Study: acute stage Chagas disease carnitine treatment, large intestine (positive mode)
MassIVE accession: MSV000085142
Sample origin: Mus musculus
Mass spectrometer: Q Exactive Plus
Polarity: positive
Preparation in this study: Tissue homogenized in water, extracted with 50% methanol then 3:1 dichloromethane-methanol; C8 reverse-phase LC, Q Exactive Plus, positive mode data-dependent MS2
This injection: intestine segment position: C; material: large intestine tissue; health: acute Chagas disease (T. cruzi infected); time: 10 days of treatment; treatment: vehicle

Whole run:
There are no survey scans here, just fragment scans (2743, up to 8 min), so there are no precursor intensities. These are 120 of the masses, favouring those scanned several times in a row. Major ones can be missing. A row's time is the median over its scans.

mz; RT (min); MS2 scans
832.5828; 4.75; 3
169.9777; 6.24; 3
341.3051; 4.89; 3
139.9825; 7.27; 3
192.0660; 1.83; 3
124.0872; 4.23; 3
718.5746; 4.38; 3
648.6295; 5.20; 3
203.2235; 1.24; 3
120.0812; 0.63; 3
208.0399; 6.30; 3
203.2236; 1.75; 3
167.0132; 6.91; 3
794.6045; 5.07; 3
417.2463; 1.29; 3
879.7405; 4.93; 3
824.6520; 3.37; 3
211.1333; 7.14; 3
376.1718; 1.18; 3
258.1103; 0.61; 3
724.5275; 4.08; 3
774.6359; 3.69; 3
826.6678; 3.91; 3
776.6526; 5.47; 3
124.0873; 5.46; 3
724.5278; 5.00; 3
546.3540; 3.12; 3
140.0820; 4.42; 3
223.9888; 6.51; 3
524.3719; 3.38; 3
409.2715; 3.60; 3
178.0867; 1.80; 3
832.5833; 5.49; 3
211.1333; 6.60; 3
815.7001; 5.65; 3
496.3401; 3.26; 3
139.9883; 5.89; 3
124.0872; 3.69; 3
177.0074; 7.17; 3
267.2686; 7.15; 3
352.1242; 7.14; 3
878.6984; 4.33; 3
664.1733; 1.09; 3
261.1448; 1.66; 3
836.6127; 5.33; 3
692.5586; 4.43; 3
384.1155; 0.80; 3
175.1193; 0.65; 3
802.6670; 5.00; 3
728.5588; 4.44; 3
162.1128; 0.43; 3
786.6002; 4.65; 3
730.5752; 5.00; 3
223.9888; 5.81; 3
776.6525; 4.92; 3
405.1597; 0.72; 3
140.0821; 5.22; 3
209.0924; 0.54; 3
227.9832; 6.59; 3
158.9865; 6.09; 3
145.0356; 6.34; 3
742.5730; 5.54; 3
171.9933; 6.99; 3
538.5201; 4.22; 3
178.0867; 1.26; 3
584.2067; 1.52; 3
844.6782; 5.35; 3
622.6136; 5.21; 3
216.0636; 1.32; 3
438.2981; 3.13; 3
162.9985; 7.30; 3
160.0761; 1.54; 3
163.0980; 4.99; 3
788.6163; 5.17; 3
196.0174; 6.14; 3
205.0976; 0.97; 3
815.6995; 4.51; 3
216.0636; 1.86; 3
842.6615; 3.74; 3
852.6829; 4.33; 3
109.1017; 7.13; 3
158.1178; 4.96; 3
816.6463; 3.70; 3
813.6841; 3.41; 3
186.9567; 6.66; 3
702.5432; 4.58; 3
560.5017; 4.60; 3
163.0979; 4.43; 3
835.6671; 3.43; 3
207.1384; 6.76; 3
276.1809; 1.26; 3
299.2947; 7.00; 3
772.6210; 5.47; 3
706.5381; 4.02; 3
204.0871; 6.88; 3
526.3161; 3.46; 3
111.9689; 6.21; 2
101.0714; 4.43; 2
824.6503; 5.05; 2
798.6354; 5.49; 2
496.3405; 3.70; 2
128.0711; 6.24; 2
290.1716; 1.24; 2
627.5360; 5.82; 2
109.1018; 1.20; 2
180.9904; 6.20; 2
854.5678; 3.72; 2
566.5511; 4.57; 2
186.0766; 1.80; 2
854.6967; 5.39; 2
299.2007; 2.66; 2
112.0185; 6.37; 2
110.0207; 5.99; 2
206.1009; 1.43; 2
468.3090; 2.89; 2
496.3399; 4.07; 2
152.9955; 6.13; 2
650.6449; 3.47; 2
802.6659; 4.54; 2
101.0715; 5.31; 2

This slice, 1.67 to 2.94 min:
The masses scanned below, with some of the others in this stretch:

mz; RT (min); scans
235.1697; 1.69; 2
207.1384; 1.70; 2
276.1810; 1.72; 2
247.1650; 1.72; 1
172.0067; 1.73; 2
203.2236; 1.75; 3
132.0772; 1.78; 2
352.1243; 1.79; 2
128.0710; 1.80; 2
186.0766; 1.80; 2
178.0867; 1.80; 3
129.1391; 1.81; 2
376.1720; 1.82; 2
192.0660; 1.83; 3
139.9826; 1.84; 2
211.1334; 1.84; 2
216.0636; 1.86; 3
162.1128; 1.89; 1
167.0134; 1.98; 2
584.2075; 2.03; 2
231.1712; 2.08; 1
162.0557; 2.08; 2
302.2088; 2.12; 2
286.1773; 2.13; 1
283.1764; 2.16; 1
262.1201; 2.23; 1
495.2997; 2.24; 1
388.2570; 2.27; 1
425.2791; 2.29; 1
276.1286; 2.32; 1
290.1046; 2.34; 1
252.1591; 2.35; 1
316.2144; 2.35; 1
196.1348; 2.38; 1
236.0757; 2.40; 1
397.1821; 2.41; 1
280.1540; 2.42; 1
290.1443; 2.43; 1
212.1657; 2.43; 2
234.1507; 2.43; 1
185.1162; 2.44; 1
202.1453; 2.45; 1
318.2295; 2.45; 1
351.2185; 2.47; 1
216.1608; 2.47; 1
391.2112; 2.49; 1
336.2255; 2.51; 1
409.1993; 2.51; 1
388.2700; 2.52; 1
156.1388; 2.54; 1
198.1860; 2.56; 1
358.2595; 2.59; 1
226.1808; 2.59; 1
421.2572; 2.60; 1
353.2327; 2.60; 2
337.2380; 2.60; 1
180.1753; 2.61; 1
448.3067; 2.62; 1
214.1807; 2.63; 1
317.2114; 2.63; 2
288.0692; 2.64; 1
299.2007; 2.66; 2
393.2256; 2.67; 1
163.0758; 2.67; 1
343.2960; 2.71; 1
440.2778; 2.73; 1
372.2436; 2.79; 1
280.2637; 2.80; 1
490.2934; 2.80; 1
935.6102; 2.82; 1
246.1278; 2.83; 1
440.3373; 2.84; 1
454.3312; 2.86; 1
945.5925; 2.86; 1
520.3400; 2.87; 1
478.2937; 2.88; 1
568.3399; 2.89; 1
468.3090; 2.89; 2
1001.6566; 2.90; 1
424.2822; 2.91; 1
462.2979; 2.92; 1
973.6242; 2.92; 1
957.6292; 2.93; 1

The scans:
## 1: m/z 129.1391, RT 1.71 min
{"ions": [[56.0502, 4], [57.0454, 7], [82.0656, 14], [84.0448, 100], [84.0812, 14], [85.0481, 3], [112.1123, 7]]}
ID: Composition C7H17N2+; not identified further. Possibly formed in the source. Much of the strong signal is not assigned to this ion.

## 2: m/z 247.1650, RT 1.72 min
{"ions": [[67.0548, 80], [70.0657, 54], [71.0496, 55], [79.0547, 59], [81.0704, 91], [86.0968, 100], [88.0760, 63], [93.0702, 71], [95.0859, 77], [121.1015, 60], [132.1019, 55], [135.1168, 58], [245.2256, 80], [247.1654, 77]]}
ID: Composition C11H23N2O4+; not identified further. Another ion of the same compound would help confirm this. (p = 0.95).
Fragment ions: 247.1654 precursor | 135.1168 C10H15+ | 132.1019 C6H14NO2+ | 121.1015 C9H13+ | 95.0859 C7H11+ | 93.0702 C7H9+ | 88.0760 C4H10NO+ | 86.0968 C5H12N+ | 81.0704 C6H9+ | 79.0547 C6H7+ | 71.0496 C4H7O+ | 70.0657 C4H8N+ | 67.0548 C5H7+

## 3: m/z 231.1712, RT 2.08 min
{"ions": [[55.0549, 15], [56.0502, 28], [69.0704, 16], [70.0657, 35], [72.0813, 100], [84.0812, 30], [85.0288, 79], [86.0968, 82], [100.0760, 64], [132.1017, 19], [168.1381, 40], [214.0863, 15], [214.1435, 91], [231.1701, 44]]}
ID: Tentative composition C11H23N2O3+. (p = 0.65).
Fragment ions: 231.1701 precursor | 214.1435 C11H20NO3+ (loss of NH3) | 168.1381 C10H18NO+ (loss of CH5NO2) | 132.1017 C6H14NO2+ (loss of C5H9NO) | 100.0760 C5H10NO+ | 86.0968 C5H12N+ | 85.0288 C4H5O2+ | 84.0812 C5H10N+ | 72.0813 C4H10N+ | 70.0657 C4H8N+ | 69.0704 C5H9+ | 56.0502 C3H6N+ | 55.0549 C4H7+

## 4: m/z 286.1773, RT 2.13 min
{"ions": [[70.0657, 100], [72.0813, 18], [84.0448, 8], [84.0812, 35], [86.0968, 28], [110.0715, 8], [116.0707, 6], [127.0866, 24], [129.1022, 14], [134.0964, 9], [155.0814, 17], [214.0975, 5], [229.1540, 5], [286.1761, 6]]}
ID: Ion C13H24N3O4+, likely [M+H]+ of C13H23N3O4; structure open. (p = 0.96).
Fragment ions: 286.1761 precursor | 155.0814 C7H11N2O2+ | 134.0964 C9H12N+ | 129.1022 C6H13N2O+ | 127.0866 C6H11N2O+ | 116.0707 C5H10NO2+ | 110.0715 C5H8N3+ | 86.0968 C5H12N+ | 84.0812 C5H10N+ | 84.0448 C4H6NO+ | 72.0813 C4H10N+ | 70.0657 C4H8N+
Candidates for C13H23N3O4 [M+H]+, with the chance of each: Gly-Pro-Ile, CCC(C)C(NC(=O)C1CCCN1C(=O)CN)C(=O)O (15%) | Gly-Pro-Leu, CC(C)CC(NC(=O)C1CCCN1C(=O)CN)C(=O)O (10%) | other (75%)

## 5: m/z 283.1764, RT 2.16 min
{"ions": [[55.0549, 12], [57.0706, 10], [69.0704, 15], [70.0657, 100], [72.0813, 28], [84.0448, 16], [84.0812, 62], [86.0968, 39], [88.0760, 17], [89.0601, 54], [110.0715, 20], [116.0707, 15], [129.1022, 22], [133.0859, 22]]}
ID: Tentative formulas, best first: C13H23N4O3+ 0.74. If right, neutral C13H22N4O3, [M+H]+. Under C13H23N4O3+: peaks explained: 129.1022 C6H13N2O+, 116.0707 C5H10NO2+, 110.0715 C5H8N3+, 88.0760 C4H10NO+, 86.0968 C5H12N+, 84.0812 C5H10N+, 84.0448 C4H6NO+, 72.0813 C4H10N+, 70.0657 C4H8N+, 69.0704 C5H9+, 57.0706 C4H9+, 55.0549 C4H7+.

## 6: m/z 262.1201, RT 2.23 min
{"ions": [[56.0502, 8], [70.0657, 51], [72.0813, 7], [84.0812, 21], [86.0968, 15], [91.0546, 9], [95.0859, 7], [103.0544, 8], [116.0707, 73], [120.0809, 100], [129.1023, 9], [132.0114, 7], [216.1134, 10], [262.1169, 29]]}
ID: By mass alone: 120.0809 C8H10N+, 116.0707 C5H10NO2+, 103.0544 C8H7+, 95.0859 C7H11+, 91.0546 C7H7+, 86.0968 C5H12N+, 84.0812 C5H10N+, 72.0813 C4H10N+, 70.0657 C4H8N+, 56.0502 C3H6N+. Often a marker: 120.0809 (phenylalanine immonium), 84.0812 (lysine or pipecolate immonium), 70.0657 (proline immonium); isomers are possible. Tentative formulas, best first: C11H21NO4P+ 0.38; C13H16N3O3+ 0.37.

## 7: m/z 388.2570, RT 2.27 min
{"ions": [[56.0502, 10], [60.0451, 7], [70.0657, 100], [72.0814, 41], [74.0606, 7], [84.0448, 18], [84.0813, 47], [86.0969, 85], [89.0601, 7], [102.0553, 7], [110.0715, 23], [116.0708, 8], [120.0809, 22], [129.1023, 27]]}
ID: By mass alone: 120.0809 C8H10N+, 116.0708 C5H10NO2+, 110.0715 C5H8N3+, 102.0553 C4H8NO2+, 89.0601 C4H9O2+, 86.0969 C5H12N+, 84.0813 C5H10N+, 84.0448 C4H6NO+, 74.0606 C3H8NO+, 72.0814 C4H10N+, 70.0657 C4H8N+, 60.0451 C2H6NO+, 56.0502 C3H6N+. Often a marker: 120.0809 (phenylalanine immonium), 110.0715 (histidine immonium), 86.0969 (leucine or isoleucine immonium); isomers are possible. Tentative formulas, best first: C17H34N5O5+ 0.43.

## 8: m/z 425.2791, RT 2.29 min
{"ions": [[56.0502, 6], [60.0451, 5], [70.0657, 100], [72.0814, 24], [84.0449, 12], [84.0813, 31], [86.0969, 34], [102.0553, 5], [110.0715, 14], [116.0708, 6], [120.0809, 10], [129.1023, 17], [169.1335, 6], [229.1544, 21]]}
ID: By mass alone: 120.0809 C8H10N+, 116.0708 C5H10NO2+, 110.0715 C5H8N3+, 86.0969 C5H12N+, 84.0813 C5H10N+, 84.0449 C4H6NO+, 72.0814 C4H10N+, 70.0657 C4H8N+, 56.0502 C3H6N+. Often a marker: 84.0813 (lysine or pipecolate immonium), 70.0657 (proline immonium); isomers are possible. Tentative formulas, best first: C26H37N2O3+ 0.22.

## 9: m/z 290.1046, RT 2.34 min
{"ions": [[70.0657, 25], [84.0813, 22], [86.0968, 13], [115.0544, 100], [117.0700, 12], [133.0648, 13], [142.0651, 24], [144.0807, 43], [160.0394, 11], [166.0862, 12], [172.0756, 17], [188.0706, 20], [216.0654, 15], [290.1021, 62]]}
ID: By mass alone: 144.0807 C10H10N+, 142.0651 C10H8N+, 117.0700 C9H9+, 115.0544 C9H7+, 86.0968 C5H12N+, 84.0813 C5H10N+, 70.0657 C4H8N+. Often a marker: 84.0813 (lysine or pipecolate immonium), 70.0657 (proline immonium); isomers are possible. Tentative formulas, best first: C12H20NO5S+ 0.09.

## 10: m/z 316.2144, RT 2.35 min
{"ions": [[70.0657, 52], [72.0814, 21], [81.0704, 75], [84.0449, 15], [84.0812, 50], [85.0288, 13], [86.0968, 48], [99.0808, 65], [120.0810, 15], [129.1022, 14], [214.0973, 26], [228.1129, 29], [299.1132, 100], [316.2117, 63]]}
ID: By mass alone: 99.0808 C6H11O+, 86.0968 C5H12N+, 85.0288 C4H5O2+, 84.0812 C5H10N+, 84.0449 C4H6NO+, 81.0704 C6H9+, 72.0814 C4H10N+, 70.0657 C4H8N+. Often a marker: 86.0968 (leucine or isoleucine immonium), 84.0812 (lysine or pipecolate immonium), 70.0657 (proline immonium); isomers are possible.

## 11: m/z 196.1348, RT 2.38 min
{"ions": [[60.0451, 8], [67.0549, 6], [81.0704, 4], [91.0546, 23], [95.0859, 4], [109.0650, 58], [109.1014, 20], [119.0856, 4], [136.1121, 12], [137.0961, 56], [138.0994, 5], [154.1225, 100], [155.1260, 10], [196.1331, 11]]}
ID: Composition C11H18NO2+; not identified further. (p = 1.00).
Fragment ions: 196.1331 precursor | 154.1225 C9H16NO+ (loss of C2H2O) | 137.0961 C9H13O+ (loss of C2H5NO) | 136.1121 C9H14N+ (loss of C2H4O2) | 119.0856 C9H11+ (loss of C2H7NO2) | 109.1014 C8H13+ (loss of C3H5NO2) | 109.0650 C7H9O+ (loss of C4H9NO) | 95.0859 C7H11+ | 91.0546 C7H7+ | 81.0704 C6H9+ | 67.0549 C5H7+ | 60.0451 C2H6NO+

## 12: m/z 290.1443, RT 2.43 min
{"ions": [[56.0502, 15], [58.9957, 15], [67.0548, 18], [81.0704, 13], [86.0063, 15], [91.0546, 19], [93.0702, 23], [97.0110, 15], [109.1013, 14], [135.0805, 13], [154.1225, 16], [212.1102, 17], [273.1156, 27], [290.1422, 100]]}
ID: Ion C13H24NO4S+, likely [M+H]+ of C13H23NO4S; structure open. (p = 0.98).
Fragment ions: 290.1422 precursor | 273.1156 C13H21O4S+ (loss of NH3) | 212.1102 C11H18NOS+ (loss of C2H6O3) | 154.1225 C9H16NO+ | 135.0805 C9H11O+ | 109.1013 C8H13+ | 97.0110 C5H5S+ | 93.0702 C7H9+ | 91.0546 C7H7+ | 86.0063 C3H4NS+ | 81.0704 C6H9+ | 67.0548 C5H7+ | 58.9957 C2H3S+ | 56.0502 C3H6N+
Candidates for C13H23NO4S [M+H]+, with the chance of each: COC(=O)CCCCCCCC1NC(C(=O)O)CS1 (in silico) (19%) | other (81%)

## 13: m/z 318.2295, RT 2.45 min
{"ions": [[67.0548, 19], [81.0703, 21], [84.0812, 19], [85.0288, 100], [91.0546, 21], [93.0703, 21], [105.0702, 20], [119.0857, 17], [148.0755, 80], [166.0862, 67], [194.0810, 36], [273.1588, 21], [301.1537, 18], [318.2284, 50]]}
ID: Lipid: CAR 9:0;O (C16H31NO5, [M+H]+). Only the carbons, unsaturation and extra oxygens of the chain are known.
Fragment ions: 318.2284 precursor | 166.0862 C9H12NO2+ | 148.0755 C9H10NO+ | 119.0857 C9H11+ | 105.0702 C8H9+ | 93.0703 C7H9+ | 91.0546 C7H7+ | 85.0288 C4H5O2+ | 84.0812 C5H10N+ | 81.0703 C6H9+ | 67.0548 C5H7+

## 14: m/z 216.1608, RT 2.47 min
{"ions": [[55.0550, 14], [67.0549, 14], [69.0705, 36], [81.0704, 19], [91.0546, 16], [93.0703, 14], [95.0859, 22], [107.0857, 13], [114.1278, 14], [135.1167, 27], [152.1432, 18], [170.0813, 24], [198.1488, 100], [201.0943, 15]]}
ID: Composition C11H22NO3+; not identified further. (p = 0.92).
Fragment ions: 198.1488 C11H20NO2+ (loss of H2O) | 152.1432 C10H18N+ (loss of CH2O2 + H2O) | 135.1167 C10H15+ | 114.1278 C7H16N+ | 107.0857 C8H11+ | 95.0859 C7H11+ | 93.0703 C7H9+ | 91.0546 C7H7+ | 81.0704 C6H9+ | 69.0705 C5H9+ | 67.0549 C5H7+ | 55.0550 C4H7+

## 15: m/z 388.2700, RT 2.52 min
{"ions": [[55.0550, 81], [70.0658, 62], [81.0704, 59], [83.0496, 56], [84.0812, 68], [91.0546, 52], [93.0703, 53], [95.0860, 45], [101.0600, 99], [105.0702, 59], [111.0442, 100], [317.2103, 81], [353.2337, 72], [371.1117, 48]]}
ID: Composition C20H38NO6+; not identified further. (p = 1.00).
Fragment ions: 353.2337 C20H33O5+ (loss of H2O + NH3) | 111.0442 C6H7O2+ | 105.0702 C8H9+ | 101.0600 C5H9O2+ | 95.0860 C7H11+ | 93.0703 C7H9+ | 91.0546 C7H7+ | 83.0496 C5H7O+ | 81.0704 C6H9+ | 55.0550 C4H7+

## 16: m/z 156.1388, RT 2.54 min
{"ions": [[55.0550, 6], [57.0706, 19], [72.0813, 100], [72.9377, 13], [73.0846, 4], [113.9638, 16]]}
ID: Ion C9H18NO+, likely [M+H]+ of C9H17NO; structure open. (p = 0.71).
Fragment ions: 72.0813 C4H10N+ (loss of C5H8O) | 57.0706 C4H9+ (loss of C5H9NO) | 55.0550 C4H7+

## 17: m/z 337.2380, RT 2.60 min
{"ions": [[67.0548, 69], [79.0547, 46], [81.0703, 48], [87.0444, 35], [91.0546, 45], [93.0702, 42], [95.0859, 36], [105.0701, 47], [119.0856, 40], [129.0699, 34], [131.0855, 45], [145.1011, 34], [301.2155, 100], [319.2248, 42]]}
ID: Composition C20H33O4+; not identified further. (p = 1.00).
Fragment ions: 301.2155 C20H29O2+ (loss of 2 H2O) | 145.1011 C11H13+ | 131.0855 C10H11+ | 129.0699 C10H9+ | 119.0856 C9H11+ | 105.0701 C8H9+ | 95.0859 C7H11+ | 93.0702 C7H9+ | 91.0546 C7H7+ | 87.0444 C4H7O2+ | 81.0703 C6H9+ | 79.0547 C6H7+ | 67.0548 C5H7+

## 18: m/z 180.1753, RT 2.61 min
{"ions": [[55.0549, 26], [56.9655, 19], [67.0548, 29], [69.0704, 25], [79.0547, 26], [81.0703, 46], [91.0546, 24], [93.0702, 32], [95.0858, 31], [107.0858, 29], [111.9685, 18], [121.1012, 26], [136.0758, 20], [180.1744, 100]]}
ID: Composition C12H22N+; not identified further. Possibly formed in the source. (p = 0.99).
Fragment ions: 180.1744 precursor | 121.1012 C9H13+ (loss of C3H9N) | 107.0858 C8H11+ (loss of C4H11N) | 95.0858 C7H11+ (loss of C5H11N) | 93.0702 C7H9+ (loss of C5H13N) | 91.0546 C7H7+ | 81.0703 C6H9+ (loss of C6H13N) | 79.0547 C6H7+ | 69.0704 C5H9+ | 67.0548 C5H7+ | 55.0549 C4H7+

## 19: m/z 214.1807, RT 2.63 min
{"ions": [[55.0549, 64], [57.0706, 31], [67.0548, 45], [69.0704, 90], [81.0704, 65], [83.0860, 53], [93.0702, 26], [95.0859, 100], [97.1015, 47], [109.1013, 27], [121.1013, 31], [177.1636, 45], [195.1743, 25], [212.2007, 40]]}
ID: Ion C12H24NO2+, likely [M+NH4]+ of C12H20O2; structure open. (p = 0.94).
Fragment ions: 121.1013 C9H13+ | 109.1013 C8H13+ | 97.1015 C7H13+ | 95.0859 C7H11+ | 93.0702 C7H9+ | 83.0860 C6H11+ | 81.0704 C6H9+ | 69.0704 C5H9+ | 67.0548 C5H7+ | 57.0706 C4H9+ | 55.0549 C4H7+

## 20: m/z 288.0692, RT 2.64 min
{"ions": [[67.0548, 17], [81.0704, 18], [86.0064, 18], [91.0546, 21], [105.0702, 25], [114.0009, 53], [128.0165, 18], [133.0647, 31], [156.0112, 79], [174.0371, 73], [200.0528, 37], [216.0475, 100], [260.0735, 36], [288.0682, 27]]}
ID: Tentative composition C15H14NO3S+. (p = 0.57).
Fragment ions: 288.0682 precursor | 260.0735 C14H14NO2S+ (loss of CO) | 216.0475 C12H10NOS+ (loss of C3H4O2) | 200.0528 C12H10NS+ (loss of C3H4O3) | 174.0371 C10H8NS+ | 156.0112 C6H6NO2S+ | 133.0647 C9H9O+ | 128.0165 C5H6NOS+ | 114.0009 C4H4NOS+ | 105.0702 C8H9+ | 91.0546 C7H7+ | 86.0064 C3H4NS+ | 81.0704 C6H9+ | 67.0548 C5H7+
Candidates for C15H13NO3S [M+H]+, with the chance of each: COc1cc(C)c2c(=O)c(-c3nc(C)cs3)coc2c1 (7%) | O=C(O)c1ccc(SCC2COc3ccccc32)nc1 (7%) | O=C(O)c1ccnc(SCC2COc3ccccc32)c1 (5%) | O=C(O)c1ccnc(SCC2Cc3ccccc3O2)c1 (3%) | other (78%)

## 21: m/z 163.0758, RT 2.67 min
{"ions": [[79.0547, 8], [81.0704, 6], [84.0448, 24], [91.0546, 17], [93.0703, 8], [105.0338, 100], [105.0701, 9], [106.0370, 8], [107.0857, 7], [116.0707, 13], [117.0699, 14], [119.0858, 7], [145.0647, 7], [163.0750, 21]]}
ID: Ion C10H11O2+, likely [M+H]+ of C10H10O2; structure open. (p = 0.93).
Fragment ions: 163.0750 precursor | 145.0647 C10H9O+ (loss of H2O) | 119.0858 C9H11+ (loss of CO2) | 117.0699 C9H9+ (loss of CH2O2) | 107.0857 C8H11+ (loss of C2O2) | 105.0701 C8H9+ (loss of C2H2O2) | 105.0338 C7H5O+ (loss of C3H6O) | 93.0703 C7H9+ (loss of C3H2O2) | 91.0546 C7H7+ (loss of C3H4O2) | 81.0704 C6H9+ (loss of C4H2O2) | 79.0547 C6H7+ (loss of C4H4O2)
Candidates for C10H10O2 [M+H]+, with the chance of each: Benzoylacetone, CC(=O)CC(=O)c1ccccc1 (35%) | Allyl benzoate, C=CCOC(=O)c1ccccc1 (21%) | 3-(4-methylpent-3-en-1-ynyl)-2H-furan-5-one, CC(C)=CC#CC1=CC(=O)OC1 (4%) | other (40%)

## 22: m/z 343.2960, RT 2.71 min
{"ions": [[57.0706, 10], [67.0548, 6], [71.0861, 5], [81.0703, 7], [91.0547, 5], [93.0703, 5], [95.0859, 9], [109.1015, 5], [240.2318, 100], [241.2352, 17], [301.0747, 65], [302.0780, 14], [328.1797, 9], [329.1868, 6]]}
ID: Composition C19H39N2O3+; not identified further. (p = 1.00).
Fragment ions: 240.2318 C15H30NO+ | 109.1015 C8H13+ | 95.0859 C7H11+ | 93.0703 C7H9+ | 91.0547 C7H7+ | 81.0703 C6H9+ | 71.0861 C5H11+ | 67.0548 C5H7+ | 57.0706 C4H9+

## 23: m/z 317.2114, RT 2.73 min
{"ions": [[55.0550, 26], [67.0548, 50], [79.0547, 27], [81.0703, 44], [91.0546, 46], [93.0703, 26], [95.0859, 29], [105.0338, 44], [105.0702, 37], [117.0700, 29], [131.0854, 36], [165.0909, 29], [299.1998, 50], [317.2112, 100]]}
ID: Composition C20H29O3+; not identified further. (p = 1.00).
Fragment ions: 317.2112 precursor | 299.1998 C20H27O2+ (loss of H2O) | 165.0909 C10H13O2+ | 131.0854 C10H11+ | 117.0700 C9H9+ | 105.0702 C8H9+ | 105.0338 C7H5O+ | 95.0859 C7H11+ | 93.0703 C7H9+ | 91.0546 C7H7+ | 81.0703 C6H9+ | 79.0547 C6H7+ | 67.0548 C5H7+ | 55.0550 C4H7+
Candidates, with the chance of each: CCCCC=CC=CC1=C(C=CCCCCC(=O)O)CCC1=O as [M+H]+ (10%) | Prostaglandin J2, CCCCCC(O)C=CC1C(=O)C=CC1CC=CCCCC(=O)O as [M+H-H2O]+ (9%) | other (81%)

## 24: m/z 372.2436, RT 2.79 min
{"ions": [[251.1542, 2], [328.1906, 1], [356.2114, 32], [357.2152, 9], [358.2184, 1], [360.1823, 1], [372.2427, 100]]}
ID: Putatively Gentian violet cation (C25H30N3, [M]+): CN(C)c1ccc(C(=C2C=CC(=[N+](C)C)C=C2)c2ccc(N(C)C)cc2)cc1.
Fragment ions: 372.2427 precursor | 356.2114 C24H26N3+ (loss of CH4) | 251.1542 C17H19N2+

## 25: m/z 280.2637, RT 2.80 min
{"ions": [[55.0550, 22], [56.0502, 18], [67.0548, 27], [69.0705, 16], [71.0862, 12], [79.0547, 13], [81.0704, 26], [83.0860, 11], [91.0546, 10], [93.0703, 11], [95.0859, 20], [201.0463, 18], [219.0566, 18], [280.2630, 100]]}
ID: Tentatively the lipid SPB 18:2;O2 (C18H35NO2, [M+H-H2O]+). (p = 0.65).
Fragment ions: 280.2630 precursor | 95.0859 C7H11+ | 93.0703 C7H9+ | 91.0546 C7H7+ | 83.0860 C6H11+ | 81.0704 C6H9+ | 79.0547 C6H7+ | 71.0862 C5H11+ | 69.0705 C5H9+ | 67.0548 C5H7+ | 56.0502 C3H6N+ | 55.0550 C4H7+

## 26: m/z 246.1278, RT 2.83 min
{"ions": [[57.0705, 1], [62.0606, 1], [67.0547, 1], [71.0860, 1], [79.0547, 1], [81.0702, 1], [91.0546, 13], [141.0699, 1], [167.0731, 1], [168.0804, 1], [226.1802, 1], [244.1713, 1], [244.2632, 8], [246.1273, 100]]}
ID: Tentative composition C18H16N+. (p = 0.70).
Fragment ions: 246.1273 precursor | 168.0804 C12H10N+ (loss of C6H6) | 141.0699 C11H9+ | 91.0546 C7H7+ | 81.0702 C6H9+ | 79.0547 C6H7+ | 67.0547 C5H7+ | 57.0705 C4H9+

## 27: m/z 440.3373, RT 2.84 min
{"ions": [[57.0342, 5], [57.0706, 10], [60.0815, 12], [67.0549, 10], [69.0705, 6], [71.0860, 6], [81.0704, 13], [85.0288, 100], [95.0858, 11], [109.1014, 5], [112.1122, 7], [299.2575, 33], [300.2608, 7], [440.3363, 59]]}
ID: Lipid: CAR 18:2;O (C25H45NO5, [M+H]+). Only the carbons, unsaturation and extra oxygens of the chain are known.
Fragment ions: 440.3363 precursor | 299.2575 C18H35O3+ | 112.1122 C7H14N+ | 109.1014 C8H13+ | 95.0858 C7H11+ | 85.0288 C4H5O2+ | 81.0704 C6H9+ | 71.0860 C5H11+ | 69.0705 C5H9+ | 67.0549 C5H7+ | 60.0815 C3H10N+ | 57.0706 C4H9+ | 57.0342 C3H5O+

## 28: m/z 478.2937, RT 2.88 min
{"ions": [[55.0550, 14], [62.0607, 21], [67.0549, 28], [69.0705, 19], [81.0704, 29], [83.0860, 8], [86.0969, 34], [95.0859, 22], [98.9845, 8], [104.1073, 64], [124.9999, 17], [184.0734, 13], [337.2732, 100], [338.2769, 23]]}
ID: Comes out with scan 27, and together they fit one molecule, C25H45NO5, as [M+H]+ there and [M+K]+ here. From this scan alone: Composition C23H45NO7P+; not identified further. (p = 1.00). Class: Glycerophospholipids.
Fragment ions: 337.2732 C21H37O3+ | 184.0734 C5H15NO4P+ | 124.9999 C2H6O4P+ | 104.1073 C5H14NO+ | 98.9845 H4O4P+ | 95.0859 C7H11+ | 86.0969 C5H12N+ | 83.0860 C6H11+ | 81.0704 C6H9+ | 69.0705 C5H9+ | 67.0549 C5H7+ | 62.0607 C2H8NO+ | 55.0550 C4H7+

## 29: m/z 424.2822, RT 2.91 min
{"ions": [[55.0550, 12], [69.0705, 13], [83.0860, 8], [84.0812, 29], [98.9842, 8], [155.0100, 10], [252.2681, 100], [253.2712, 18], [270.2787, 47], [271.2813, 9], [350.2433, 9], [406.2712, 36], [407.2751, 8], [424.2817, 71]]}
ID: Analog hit: LPE O-16:1 | [M+H]+ | delta -14.0157 | -CH2. Ion C20H43NO6P+, neutral C20H42NO6P. Suggests one CH2 fewer (demethylated form or lower homolog). The scaffold is a hypothesis.
Fragment ions: 424.2817 precursor | 406.2712 C20H41NO5P+ (loss of H2O) | 270.2787 C17H36NO+ | 252.2681 C17H34N+ | 155.0100 C3H8O5P+ | 98.9842 H4O4P+ | 84.0812 C5H10N+ | 83.0860 C6H11+ | 69.0705 C5H9+

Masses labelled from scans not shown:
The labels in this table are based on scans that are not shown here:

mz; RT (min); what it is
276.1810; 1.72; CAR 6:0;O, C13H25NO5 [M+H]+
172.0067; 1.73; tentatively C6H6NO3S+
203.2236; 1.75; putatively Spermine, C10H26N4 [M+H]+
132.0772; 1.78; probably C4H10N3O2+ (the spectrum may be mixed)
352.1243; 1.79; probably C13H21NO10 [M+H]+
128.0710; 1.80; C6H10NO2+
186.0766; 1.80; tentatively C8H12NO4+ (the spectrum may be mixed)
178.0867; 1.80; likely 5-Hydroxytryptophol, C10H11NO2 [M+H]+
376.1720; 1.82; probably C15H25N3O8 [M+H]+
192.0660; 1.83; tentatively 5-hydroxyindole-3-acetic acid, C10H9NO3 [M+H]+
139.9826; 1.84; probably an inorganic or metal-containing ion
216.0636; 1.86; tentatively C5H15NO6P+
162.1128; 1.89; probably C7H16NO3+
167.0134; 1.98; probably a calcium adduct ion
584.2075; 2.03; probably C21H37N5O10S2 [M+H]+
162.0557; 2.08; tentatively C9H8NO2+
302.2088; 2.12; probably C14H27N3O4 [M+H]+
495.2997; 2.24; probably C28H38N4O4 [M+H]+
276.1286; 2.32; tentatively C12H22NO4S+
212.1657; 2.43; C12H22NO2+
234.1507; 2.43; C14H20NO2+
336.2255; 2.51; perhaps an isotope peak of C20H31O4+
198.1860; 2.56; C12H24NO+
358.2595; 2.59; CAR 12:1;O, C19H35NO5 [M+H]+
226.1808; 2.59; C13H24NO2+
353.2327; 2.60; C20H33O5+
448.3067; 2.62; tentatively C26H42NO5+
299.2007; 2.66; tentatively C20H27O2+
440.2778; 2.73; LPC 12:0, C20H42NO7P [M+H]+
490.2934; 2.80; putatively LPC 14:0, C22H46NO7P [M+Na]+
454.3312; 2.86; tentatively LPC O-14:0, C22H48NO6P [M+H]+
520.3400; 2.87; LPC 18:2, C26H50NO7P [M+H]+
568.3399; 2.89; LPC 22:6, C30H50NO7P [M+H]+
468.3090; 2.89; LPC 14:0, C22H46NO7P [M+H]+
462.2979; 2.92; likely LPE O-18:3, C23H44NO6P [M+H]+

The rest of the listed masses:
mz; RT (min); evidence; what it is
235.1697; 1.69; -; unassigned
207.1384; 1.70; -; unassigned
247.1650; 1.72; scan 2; probably C11H23N2O4+
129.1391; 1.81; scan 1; probably C7H17N2+ (the spectrum may be mixed)
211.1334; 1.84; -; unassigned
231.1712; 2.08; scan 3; tentatively C11H23N2O3+
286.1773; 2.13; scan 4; probably C13H23N3O4 [M+H]+
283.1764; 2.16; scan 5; unassigned
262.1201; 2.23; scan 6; unassigned
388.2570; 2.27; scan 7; unassigned
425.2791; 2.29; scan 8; unassigned
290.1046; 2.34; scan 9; unassigned
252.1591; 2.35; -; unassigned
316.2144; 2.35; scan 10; unassigned
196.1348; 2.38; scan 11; C11H18NO2+
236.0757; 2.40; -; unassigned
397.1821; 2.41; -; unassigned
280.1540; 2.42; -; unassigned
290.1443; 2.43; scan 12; probably C13H23NO4S [M+H]+
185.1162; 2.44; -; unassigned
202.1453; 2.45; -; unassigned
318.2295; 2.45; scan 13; CAR 9:0;O, C16H31NO5 [M+H]+
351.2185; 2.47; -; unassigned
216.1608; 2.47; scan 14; C11H22NO3+
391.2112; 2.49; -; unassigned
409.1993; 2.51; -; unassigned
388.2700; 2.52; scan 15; C20H38NO6+
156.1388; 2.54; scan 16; probably C9H17NO [M+H]+
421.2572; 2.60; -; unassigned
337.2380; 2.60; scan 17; C20H33O4+
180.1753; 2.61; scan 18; C12H22N+
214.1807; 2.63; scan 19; probably C12H20O2 [M+NH4]+
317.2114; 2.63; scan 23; C20H29O3+
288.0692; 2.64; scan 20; tentatively C15H14NO3S+
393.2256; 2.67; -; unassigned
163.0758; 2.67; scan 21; probably C10H10O2 [M+H]+
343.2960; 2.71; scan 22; C19H39N2O3+
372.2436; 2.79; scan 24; putatively Gentian violet cation, C25H30N3 [M]+, usually a lab contaminant
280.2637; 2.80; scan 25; tentatively SPB 18:2;O2, C18H35NO2 [M+H-H2O]+
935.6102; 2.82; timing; probably [2M+H]+ of the molecule that gives 468.3090 (LPC 14:0)
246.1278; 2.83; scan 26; tentatively C18H16N+
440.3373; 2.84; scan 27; CAR 18:2;O, C25H45NO5 [M+H]+
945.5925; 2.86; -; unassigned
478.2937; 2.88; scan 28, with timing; C23H45NO7P+, though it may just be [M+K]+ of the molecule that gives 440.3373 (CAR 18:2;O)
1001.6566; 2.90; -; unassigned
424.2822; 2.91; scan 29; probably C20H42NO6P [M+H]+
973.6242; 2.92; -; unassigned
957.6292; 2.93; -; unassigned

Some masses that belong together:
- At 2.89 min, 2 masses probably come from one molecule, LPC 14:0 (C22H46NO7P): 468.3090 [M+H]+ and 935.6102 [2M+H]+.